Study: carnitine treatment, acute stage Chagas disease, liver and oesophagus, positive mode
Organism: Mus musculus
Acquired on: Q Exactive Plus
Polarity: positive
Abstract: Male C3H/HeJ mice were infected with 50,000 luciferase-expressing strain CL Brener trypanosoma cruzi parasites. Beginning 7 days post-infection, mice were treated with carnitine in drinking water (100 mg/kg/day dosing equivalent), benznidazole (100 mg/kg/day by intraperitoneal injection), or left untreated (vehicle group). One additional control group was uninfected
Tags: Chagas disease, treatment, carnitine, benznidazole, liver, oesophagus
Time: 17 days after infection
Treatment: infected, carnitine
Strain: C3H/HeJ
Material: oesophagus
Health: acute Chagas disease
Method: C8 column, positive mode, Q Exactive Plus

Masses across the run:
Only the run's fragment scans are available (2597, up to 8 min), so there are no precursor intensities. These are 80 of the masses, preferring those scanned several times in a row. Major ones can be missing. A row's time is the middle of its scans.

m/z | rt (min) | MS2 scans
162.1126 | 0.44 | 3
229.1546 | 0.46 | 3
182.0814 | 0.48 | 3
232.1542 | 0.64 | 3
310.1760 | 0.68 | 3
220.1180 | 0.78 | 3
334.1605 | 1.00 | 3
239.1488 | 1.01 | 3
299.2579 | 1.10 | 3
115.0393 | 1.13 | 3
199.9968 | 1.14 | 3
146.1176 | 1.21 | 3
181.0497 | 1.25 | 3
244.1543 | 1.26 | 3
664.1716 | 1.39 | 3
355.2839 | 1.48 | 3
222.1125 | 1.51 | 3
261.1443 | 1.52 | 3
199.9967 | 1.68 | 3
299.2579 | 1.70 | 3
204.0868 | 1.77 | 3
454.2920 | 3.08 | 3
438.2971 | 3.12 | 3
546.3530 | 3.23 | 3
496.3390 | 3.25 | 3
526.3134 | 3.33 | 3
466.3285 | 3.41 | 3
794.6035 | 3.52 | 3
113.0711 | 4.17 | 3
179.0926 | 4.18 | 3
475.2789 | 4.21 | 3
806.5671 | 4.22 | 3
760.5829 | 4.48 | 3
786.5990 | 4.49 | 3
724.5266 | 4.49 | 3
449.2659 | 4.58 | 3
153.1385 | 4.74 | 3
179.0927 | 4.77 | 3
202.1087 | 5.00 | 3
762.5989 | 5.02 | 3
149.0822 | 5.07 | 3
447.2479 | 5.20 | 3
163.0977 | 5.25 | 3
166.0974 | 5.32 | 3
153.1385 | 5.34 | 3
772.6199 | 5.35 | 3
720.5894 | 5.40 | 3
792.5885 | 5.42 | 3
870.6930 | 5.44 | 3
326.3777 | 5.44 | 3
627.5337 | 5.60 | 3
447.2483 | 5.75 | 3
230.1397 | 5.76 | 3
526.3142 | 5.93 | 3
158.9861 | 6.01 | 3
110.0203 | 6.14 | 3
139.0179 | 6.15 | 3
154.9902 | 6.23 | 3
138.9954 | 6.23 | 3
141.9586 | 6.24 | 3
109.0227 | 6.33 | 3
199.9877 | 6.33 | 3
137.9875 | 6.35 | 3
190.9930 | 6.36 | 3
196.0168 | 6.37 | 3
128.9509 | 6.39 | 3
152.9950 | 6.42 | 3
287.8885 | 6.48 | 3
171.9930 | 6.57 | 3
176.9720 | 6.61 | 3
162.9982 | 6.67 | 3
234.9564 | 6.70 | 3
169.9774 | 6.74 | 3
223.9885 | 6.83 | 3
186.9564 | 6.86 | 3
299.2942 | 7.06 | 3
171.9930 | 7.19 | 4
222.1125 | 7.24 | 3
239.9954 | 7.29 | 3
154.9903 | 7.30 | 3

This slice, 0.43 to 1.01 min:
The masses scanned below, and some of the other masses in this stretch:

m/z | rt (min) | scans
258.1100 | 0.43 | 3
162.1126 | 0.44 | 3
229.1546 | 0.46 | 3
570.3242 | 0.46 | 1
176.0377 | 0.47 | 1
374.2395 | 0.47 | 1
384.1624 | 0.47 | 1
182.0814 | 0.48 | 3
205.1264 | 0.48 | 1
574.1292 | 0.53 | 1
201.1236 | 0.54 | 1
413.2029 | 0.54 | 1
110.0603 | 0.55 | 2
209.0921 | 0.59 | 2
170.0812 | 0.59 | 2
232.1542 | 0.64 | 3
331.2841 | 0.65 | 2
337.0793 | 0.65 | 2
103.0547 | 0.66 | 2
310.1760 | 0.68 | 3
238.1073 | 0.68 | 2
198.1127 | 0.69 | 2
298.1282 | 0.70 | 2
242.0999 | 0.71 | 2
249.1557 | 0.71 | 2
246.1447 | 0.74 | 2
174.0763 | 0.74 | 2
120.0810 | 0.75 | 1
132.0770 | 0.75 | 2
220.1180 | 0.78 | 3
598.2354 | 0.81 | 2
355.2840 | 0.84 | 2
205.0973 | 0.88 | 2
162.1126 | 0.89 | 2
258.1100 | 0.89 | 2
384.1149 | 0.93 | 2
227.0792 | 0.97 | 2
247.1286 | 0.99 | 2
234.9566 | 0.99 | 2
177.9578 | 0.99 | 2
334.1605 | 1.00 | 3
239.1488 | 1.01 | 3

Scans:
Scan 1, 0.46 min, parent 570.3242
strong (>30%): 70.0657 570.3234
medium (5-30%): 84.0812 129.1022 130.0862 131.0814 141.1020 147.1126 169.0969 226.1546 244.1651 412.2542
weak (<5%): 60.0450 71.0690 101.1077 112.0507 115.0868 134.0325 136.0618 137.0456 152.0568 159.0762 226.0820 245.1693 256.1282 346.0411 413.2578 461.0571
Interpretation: Ion C25H44N7O8+, likely [M+H]+ of C25H43N7O8; structure open. Confidence 0.99. Class: Polypeptides.
Ranked candidates for C25H43N7O8 [M+H]+: 0.17 CC(NC(=O)C(N)CO)C(=O)N1CCCC1C(=O)NC(C)C(=O)N1CCCC1C(=O)NC(CCCCN)C(=O)O (in silico); 0.83 something else
Peak formulas, by exact mass: m/z 70.0657 C4H8N+; m/z 84.0812 C5H10N+; m/z 129.1022 C6H13N2O+; m/z 130.0862 C6H12NO2+; m/z 131.0814 C5H11N2O2+; m/z 141.1020 C7H13N2O+; m/z 147.1126 C6H15N2O2+; m/z 169.0969 C8H13N2O2+; m/z 226.1546 C11H20N3O2+; m/z 244.1651 C11H22N3O3+; m/z 570.3234 precursor

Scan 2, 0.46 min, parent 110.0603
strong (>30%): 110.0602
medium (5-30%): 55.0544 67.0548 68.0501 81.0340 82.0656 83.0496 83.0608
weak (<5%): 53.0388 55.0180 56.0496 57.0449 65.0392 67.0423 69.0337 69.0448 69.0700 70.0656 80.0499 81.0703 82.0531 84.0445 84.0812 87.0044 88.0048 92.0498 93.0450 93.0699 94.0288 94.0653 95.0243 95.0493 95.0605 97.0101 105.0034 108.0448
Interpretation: Composition C6H8NO+; not identified further. This scan alone may not settle the call. Confidence 0.95.
Peak formulas, by exact mass: m/z 53.0388 C4H5+ (C2H3NO lost); m/z 55.0180 C3H3O+ (C3H5N lost); m/z 55.0544 C4H7+ (C2HNO lost); m/z 56.0496 C3H6N+ (C3H2O lost); m/z 65.0392 C5H5+ (CH3NO lost); m/z 67.0548 C5H7+ (HNCO lost); m/z 68.0501 C4H6N+ (C2H2O lost); m/z 69.0337 C4H5O+ (C2H3N lost); m/z 80.0499 C5H6N+ (CH2O lost); m/z 81.0340 C5H5O+ (CH3N lost); m/z 82.0656 C5H8N+ (CO lost); m/z 83.0496 C5H7O+ (HCN lost); m/z 84.0445 C4H6NO+ (C2H2 lost); m/z 92.0498 C6H6N+ (H2O lost); m/z 94.0288 C5H4NO+ (CH4 lost); m/z 110.0602 precursor

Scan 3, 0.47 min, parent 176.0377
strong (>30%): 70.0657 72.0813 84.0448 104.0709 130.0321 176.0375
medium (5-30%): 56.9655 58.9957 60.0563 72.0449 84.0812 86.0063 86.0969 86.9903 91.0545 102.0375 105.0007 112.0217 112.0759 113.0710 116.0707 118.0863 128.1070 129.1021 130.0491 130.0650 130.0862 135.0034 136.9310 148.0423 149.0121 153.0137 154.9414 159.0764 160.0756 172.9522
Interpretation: Composition C6H10NO3S+; not identified further. Confidence 0.95. Class: Carboxylic acids and derivatives. This scan alone may not settle the call.
Ranked candidates: 0.12 2-acetyl-1,3-thiazolidine-4-carboxylic acid, CC(=O)C1NC(C(=O)O)CS1 as [M+H]+; 0.03 Lactoylcysteine, CC(O)C(=O)NC(CS)C(=O)O as [M+H-H2O]+; 0.85 something else
Peak formulas, by exact mass: m/z 58.9957 C2H3S+; m/z 70.0657 C4H8N+; m/z 72.0449 C3H6NO+; m/z 72.0813 C4H10N+; m/z 84.0448 C4H6NO+ (C2H4O2S lost); m/z 84.0812 C5H10N+ (CO3S lost); m/z 86.0063 C3H4NS+ (C3H6O3 lost); m/z 86.9903 C3H3OS+ (C3H7NO2 lost); m/z 102.0375 C4H8NS+ (C2H2O3 lost); m/z 104.0709 C4H10NO2+ (C2OS lost); m/z 105.0007 C3H5O2S+ (C3H5NO lost); m/z 112.0217 C5H6NS+ (CH2O2 + H2O lost); m/z 112.0759 C6H10NO+ (O2S lost); m/z 116.0707 C5H10NO2+ (COS lost); m/z 130.0321 C5H8NOS+ (CH2O2 lost); m/z 130.0491 C5H8NO3+ (CH2S lost); m/z 148.0423 C5H10NO2S+ (CO lost); m/z 176.0375 precursor

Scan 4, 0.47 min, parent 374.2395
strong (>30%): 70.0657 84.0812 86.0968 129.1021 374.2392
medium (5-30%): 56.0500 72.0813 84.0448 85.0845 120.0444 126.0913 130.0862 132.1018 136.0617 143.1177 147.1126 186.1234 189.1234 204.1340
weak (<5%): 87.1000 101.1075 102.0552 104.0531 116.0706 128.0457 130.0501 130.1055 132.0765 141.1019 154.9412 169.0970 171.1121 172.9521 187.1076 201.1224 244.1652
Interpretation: Ion C16H32N5O5+, likely [M+H]+ of C16H31N5O5; structure open. Confidence 0.97. Class: Polypeptides.
Ranked candidates for C16H31N5O5 [M+H]+: 0.19 CC(C)CC(NC(=O)CN)C(=O)NCC(=O)NC(CCCCN)C(=O)O (in silico); 0.81 something else
Peak formulas, by exact mass: m/z 56.0500 C3H6N+; m/z 70.0657 C4H8N+; m/z 72.0813 C4H10N+; m/z 84.0448 C4H6NO+; m/z 84.0812 C5H10N+; m/z 86.0968 C5H12N+; m/z 102.0552 C4H8NO2+; m/z 120.0444 C7H6NO+; m/z 126.0913 C7H12NO+; m/z 128.0457 C4H6N3O2+; m/z 129.1021 C6H13N2O+; m/z 130.0501 C5H8NO3+; m/z 130.0862 C6H12NO2+; m/z 132.1018 C6H14NO2+; m/z 143.1177 C7H15N2O+; m/z 147.1126 C6H15N2O2+; m/z 186.1234 C8H16N3O2+; m/z 189.1234 C8H17N2O3+; m/z 204.1340 C8H18N3O3+; m/z 374.2392 precursor

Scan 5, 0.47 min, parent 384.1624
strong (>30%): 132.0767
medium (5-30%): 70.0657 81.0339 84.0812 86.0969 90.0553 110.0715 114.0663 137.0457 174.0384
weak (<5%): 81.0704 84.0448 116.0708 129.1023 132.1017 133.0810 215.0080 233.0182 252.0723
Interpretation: Low-mass fragments fit 114.0663 C4H8N3O+, 110.0715 C5H8N3+, 90.0553 C3H8NO2+, 86.0969 C5H12N+, 84.0812 C5H10N+, 81.0339 C5H5O+, 70.0657 C4H8N+.

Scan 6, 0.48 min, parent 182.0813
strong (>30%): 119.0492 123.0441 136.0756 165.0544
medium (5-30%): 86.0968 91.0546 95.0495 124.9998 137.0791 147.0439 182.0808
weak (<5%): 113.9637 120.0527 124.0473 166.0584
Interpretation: Tyrosine, C9H11NO3, [M+H]+, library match (level 2). SMILES NC(Cc1ccc(O)cc1)C(=O)O. Belongs to Organic acids and derivatives > Carboxylic acids and derivatives.
Peak formulas, by exact mass: m/z 91.0546 C7H7+ (C2H5NO3 lost); m/z 95.0495 C6H7O+ (C3H5NO2 lost); m/z 119.0492 C8H7O+ (CH5NO2 lost); m/z 123.0441 C7H7O2+ (C2H5NO lost); m/z 136.0756 C8H10NO+ (CH2O2 lost); m/z 147.0439 C9H7O2+ (H2O + NH3 lost); m/z 165.0544 C9H9O3+ (NH3 lost); m/z 182.0808 precursor

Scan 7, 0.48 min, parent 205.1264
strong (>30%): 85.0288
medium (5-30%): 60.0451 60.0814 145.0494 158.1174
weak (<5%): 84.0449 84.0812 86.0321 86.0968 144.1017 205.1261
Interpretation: Composition C9H18NO4+; not identified further. What was isolated is the M+1 isotope of that ion. Confidence 0.96.

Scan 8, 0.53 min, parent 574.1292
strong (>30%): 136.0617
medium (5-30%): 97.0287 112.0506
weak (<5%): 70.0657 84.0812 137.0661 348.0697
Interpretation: Ion C19H25N7O12P+, likely [M+H]+ of C19H24N7O12P; structure open. Confidence 0.99.
Ranked candidates for C19H24N7O12P [M+H]+: 0.25 Nc1ncnc2c1ncn2C1OC(CO)C(OP(=O)(O)OCC2OC(n3ccc(=O)[nH]c3=O)C(O)C2O)C1O; 0.17 Uridylyladenosine, Nc1ncnc2c1ncn2C1OC(COP(=O)(O)OC2C(CO)OC(n3ccc(=O)[nH]c3=O)C2O)C(O)C1O; 0.58 something else
Peak formulas, by exact mass: m/z 97.0287 C5H5O2+; m/z 112.0506 C4H6N3O+

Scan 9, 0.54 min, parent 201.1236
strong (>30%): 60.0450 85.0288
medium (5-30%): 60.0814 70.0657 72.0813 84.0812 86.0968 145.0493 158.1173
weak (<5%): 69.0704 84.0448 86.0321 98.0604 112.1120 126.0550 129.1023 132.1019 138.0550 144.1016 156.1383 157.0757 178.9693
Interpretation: Composition C9H17N2O3+; not identified further. Possibly formed in the source. Confidence 0.96.
Peak formulas, by exact mass: m/z 60.0450 C2H6NO+; m/z 60.0814 C3H10N+; m/z 70.0657 C4H8N+; m/z 72.0813 C4H10N+; m/z 84.0448 C4H6NO+; m/z 84.0812 C5H10N+; m/z 85.0288 C4H5O2+; m/z 86.0968 C5H12N+; m/z 132.1019 C6H14NO2+ (C3H3NO lost); m/z 158.1173 C8H16NO2+ (HNCO lost)

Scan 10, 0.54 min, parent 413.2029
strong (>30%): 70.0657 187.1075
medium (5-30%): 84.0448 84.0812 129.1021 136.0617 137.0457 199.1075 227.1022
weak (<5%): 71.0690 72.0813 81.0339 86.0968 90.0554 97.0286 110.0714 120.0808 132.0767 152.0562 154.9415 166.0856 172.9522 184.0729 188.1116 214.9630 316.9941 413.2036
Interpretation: Ion C18H29N4O7+, likely [M+H]+ of C18H28N4O7; structure open. Confidence 0.96. Class: Polypeptides.
Ranked candidates for C18H28N4O7 [M+H]+: 0.20 CC(NC(=O)C1CCCN1C(=O)C(CCC(=O)O)NC(=O)C1CCCN1)C(=O)O (in silico); 0.80 something else
Peak formulas, by exact mass: m/z 70.0657 C4H8N+; m/z 84.0448 C4H6NO+; m/z 84.0812 C5H10N+; m/z 86.0968 C5H12N+; m/z 120.0808 C8H10N+; m/z 129.1021 C6H13N2O+; m/z 132.0767 C4H10N3O2+; m/z 136.0617 C4H10NO4+; m/z 187.1075 C8H15N2O3+; m/z 199.1075 C9H15N2O3+; m/z 227.1022 C10H15N2O4+; m/z 413.2036 precursor

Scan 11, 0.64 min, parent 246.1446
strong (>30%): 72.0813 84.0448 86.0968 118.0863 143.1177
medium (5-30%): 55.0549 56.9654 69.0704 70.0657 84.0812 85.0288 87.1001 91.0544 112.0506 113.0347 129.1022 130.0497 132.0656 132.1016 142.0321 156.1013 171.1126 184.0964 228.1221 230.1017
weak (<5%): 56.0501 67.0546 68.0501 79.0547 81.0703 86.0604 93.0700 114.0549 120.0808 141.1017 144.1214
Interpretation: Ion C10H20N3O4+, likely [M+H]+ of C10H19N3O4; structure open. Confidence 0.95. Class: Carboxylic acids and derivatives.
Ranked candidates for C10H19N3O4 [M+H]+: 0.10 Gly-Leu-Gly, CC(C)CC(NC(=O)CN)C(=O)NCC(=O)O; 0.06 Gly-Ile-Gly, CCC(C)C(NC(=O)CN)C(=O)NCC(=O)O; 0.84 something else
Peak formulas, by exact mass: m/z 55.0549 C4H7+; m/z 56.0501 C3H6N+; m/z 67.0546 C5H7+; m/z 68.0501 C4H6N+; m/z 69.0704 C5H9+; m/z 70.0657 C4H8N+; m/z 72.0813 C4H10N+; m/z 79.0547 C6H7+; m/z 81.0703 C6H9+; m/z 84.0448 C4H6NO+; m/z 84.0812 C5H10N+; m/z 85.0288 C4H5O2+; m/z 86.0604 C4H8NO+; m/z 86.0968 C5H12N+; m/z 91.0544 C7H7+; m/z 112.0506 C4H6N3O+; m/z 113.0347 C4H5N2O2+; m/z 114.0549 C5H8NO2+; m/z 118.0863 C5H12NO2+; m/z 120.0808 C8H10N+; m/z 129.1022 C6H13N2O+; m/z 130.0497 C5H8NO3+; m/z 132.0656 C5H10NO3+; m/z 132.1016 C6H14NO2+; m/z 141.1017 C7H13N2O+; m/z 143.1177 C7H15N2O+; m/z 156.1013 C8H14NO2+ (C2H6N2O2 lost); m/z 171.1126 C8H15N2O2+ (C2H5NO2 lost); m/z 184.0964 C9H14NO3+ (CH6N2O lost)

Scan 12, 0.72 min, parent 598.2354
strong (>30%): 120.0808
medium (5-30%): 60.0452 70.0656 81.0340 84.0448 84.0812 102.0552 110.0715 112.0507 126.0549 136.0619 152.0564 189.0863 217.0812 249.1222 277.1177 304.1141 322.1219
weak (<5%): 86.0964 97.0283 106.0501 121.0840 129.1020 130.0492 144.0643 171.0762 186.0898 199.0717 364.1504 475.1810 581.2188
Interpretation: Ion C25H36N5O12+, likely [M+H]+ of C25H35N5O12; structure open. Confidence 0.97. Class: Polypeptides.
Ranked candidates for C25H35N5O12 [M+H]+: 0.14 NC(Cc1ccccc1)C(=O)NC(CCC(=O)O)C(=O)NC(CO)C(=O)NC(CCC(=O)O)C(=O)NC(CO)C(=O)O (in silico); 0.03 NC(Cc1ccccc1)C(=O)NC(CCC(=O)O)C(=O)NC(CCC(=O)O)C(=O)NC(CO)C(=O)NC(CO)C(=O)O (in silico); 0.83 something else
Peak formulas, by exact mass: m/z 60.0452 C2H6NO+; m/z 70.0656 C4H8N+; m/z 81.0340 C5H5O+; m/z 84.0448 C4H6NO+; m/z 84.0812 C5H10N+; m/z 102.0552 C4H8NO2+; m/z 110.0715 C5H8N3+; m/z 112.0507 C4H6N3O+; m/z 120.0808 C8H10N+; m/z 126.0549 C6H8NO2+; m/z 129.1020 C6H13N2O+; m/z 136.0619 C5H6N5+

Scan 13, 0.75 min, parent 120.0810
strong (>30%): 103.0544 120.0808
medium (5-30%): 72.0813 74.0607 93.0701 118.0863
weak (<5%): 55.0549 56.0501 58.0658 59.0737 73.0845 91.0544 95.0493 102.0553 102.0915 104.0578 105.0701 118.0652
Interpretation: Composition C8H10N+; not identified further. Confidence 0.96.
Peak formulas, by exact mass: m/z 55.0549 C4H7+ (C4H3N lost); m/z 56.0501 C3H6N+ (C5H4 lost); m/z 91.0544 C7H7+ (CH3N lost); m/z 93.0701 C7H9+ (HCN lost); m/z 103.0544 C8H7+ (NH3 lost); m/z 120.0808 precursor

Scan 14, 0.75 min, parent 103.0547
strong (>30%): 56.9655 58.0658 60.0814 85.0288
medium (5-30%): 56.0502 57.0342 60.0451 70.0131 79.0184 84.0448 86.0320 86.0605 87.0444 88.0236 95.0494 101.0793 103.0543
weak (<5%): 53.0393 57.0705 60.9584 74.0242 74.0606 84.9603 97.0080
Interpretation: Ion formula probably C8H7+. The call may need more than this one scan. Much of the strong signal is not assigned to this ion.

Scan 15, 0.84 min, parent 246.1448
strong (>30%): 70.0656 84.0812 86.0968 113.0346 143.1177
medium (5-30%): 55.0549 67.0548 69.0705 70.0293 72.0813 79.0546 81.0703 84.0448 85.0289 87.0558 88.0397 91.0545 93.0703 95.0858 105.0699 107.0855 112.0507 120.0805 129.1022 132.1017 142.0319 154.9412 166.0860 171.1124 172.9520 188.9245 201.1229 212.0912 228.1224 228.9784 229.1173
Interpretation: Ion C10H20N3O4+, likely [M+H]+ of C10H19N3O4; structure open. Confidence 0.80. Class: Carboxylic acids and derivatives.
Ranked candidates for C10H19N3O4 [M+H]+: 0.38 Gly-Gly-Ile, CCC(C)C(NC(=O)CNC(=O)CN)C(=O)O; 0.05 Gly-Leu-Gly, CC(C)CC(NC(=O)CN)C(=O)NCC(=O)O; 0.03 Gly-Gly-Leu, CC(C)CC(NC(=O)CNC(=O)CN)C(=O)O; 0.54 something else
Peak formulas, by exact mass: m/z 55.0549 C4H7+; m/z 67.0548 C5H7+; m/z 69.0705 C5H9+; m/z 70.0293 C3H4NO+; m/z 70.0656 C4H8N+; m/z 72.0813 C4H10N+; m/z 79.0546 C6H7+; m/z 81.0703 C6H9+; m/z 84.0448 C4H6NO+; m/z 84.0812 C5H10N+; m/z 85.0289 C4H5O2+; m/z 86.0968 C5H12N+; m/z 87.0558 C3H7N2O+; m/z 88.0397 C3H6NO2+; m/z 91.0545 C7H7+; m/z 93.0703 C7H9+; m/z 95.0858 C7H11+; m/z 105.0699 C8H9+; m/z 107.0855 C8H11+; m/z 112.0507 C4H6N3O+; m/z 113.0346 C4H5N2O2+; m/z 120.0805 C8H10N+; m/z 129.1022 C6H13N2O+; m/z 132.1017 C6H14NO2+; m/z 143.1177 C7H15N2O+; m/z 166.0860 C9H12NO2+; m/z 171.1124 C8H15N2O2+ (C2H5NO2 lost); m/z 201.1229 C9H17N2O3+ (CH3NO lost)

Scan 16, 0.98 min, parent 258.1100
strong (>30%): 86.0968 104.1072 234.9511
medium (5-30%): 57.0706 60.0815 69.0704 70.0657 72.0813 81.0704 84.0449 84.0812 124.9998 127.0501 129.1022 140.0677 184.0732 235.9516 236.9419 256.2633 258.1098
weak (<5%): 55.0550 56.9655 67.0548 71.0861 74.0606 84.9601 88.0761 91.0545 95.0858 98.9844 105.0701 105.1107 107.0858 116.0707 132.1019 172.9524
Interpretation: Composition C8H21NO6P+; not identified further. Confidence 0.94.
Peak formulas, by exact mass: m/z 57.0706 C4H9+; m/z 60.0815 C3H10N+; m/z 67.0548 C5H7+; m/z 69.0704 C5H9+; m/z 70.0657 C4H8N+; m/z 71.0861 C5H11+; m/z 72.0813 C4H10N+; m/z 81.0704 C6H9+; m/z 84.0449 C4H6NO+; m/z 84.0812 C5H10N+; m/z 86.0968 C5H12N+; m/z 88.0761 C4H10NO+; m/z 95.0858 C7H11+; m/z 98.9844 H4O4P+; m/z 104.1072 C5H14NO+; m/z 105.0701 C8H9+; m/z 107.0858 C8H11+; m/z 124.9998 C2H6O4P+; m/z 132.1019 C6H14NO2+; m/z 184.0732 C5H15NO4P+ (C3H6O2 lost); m/z 258.1098 precursor

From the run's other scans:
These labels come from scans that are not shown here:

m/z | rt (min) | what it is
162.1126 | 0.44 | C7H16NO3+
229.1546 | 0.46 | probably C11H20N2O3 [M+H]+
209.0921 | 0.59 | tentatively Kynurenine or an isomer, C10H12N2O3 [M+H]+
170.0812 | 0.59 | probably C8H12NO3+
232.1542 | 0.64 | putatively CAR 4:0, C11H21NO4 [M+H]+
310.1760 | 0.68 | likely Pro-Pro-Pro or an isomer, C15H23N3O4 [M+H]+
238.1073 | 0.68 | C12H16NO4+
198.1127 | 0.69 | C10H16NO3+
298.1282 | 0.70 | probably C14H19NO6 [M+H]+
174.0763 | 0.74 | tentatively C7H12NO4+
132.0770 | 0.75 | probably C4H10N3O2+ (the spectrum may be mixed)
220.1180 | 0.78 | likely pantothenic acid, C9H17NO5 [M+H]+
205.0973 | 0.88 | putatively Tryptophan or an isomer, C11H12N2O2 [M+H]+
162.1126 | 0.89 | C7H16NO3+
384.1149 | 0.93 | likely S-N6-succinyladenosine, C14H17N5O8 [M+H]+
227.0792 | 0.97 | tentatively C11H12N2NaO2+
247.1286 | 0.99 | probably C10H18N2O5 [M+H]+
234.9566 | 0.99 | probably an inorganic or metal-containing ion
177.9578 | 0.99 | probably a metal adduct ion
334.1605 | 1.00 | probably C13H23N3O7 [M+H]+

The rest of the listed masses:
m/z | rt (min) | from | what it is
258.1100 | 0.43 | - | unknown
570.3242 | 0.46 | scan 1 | probably C25H43N7O8 [M+H]+
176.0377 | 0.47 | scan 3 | probably C6H10NO3S+
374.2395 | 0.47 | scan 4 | probably C16H31N5O5 [M+H]+
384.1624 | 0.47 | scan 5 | unknown
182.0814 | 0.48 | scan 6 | putatively Tyrosine, C9H11NO3 [M+H]+
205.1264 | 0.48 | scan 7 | perhaps an isotope peak of C9H18NO4+
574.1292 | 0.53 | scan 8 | probably C19H24N7O12P [M+H]+
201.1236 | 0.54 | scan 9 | C9H17N2O3+
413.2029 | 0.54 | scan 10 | probably C18H28N4O7 [M+H]+
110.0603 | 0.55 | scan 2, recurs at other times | probably C6H8NO+ (perhaps background, or a peak's tail)
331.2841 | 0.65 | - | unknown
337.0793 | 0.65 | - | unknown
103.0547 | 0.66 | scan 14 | tentatively C8H7+ (the spectrum may be mixed)
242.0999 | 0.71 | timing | probably [M+Na]+ of the molecule that gives 220.1180 (likely pantothenic acid)
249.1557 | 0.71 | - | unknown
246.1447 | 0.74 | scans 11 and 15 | probably C10H19N3O4 [M+H]+
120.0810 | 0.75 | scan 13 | C8H10N+
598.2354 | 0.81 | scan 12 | probably C25H35N5O12 [M+H]+
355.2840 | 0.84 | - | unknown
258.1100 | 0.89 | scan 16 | C8H21NO6P+
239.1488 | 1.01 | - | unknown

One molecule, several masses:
- At 0.78 min, 2 masses probably come from one molecule, likely pantothenic acid (C9H17NO5): 220.1180 [M+H]+ and 242.0999 [M+Na]+.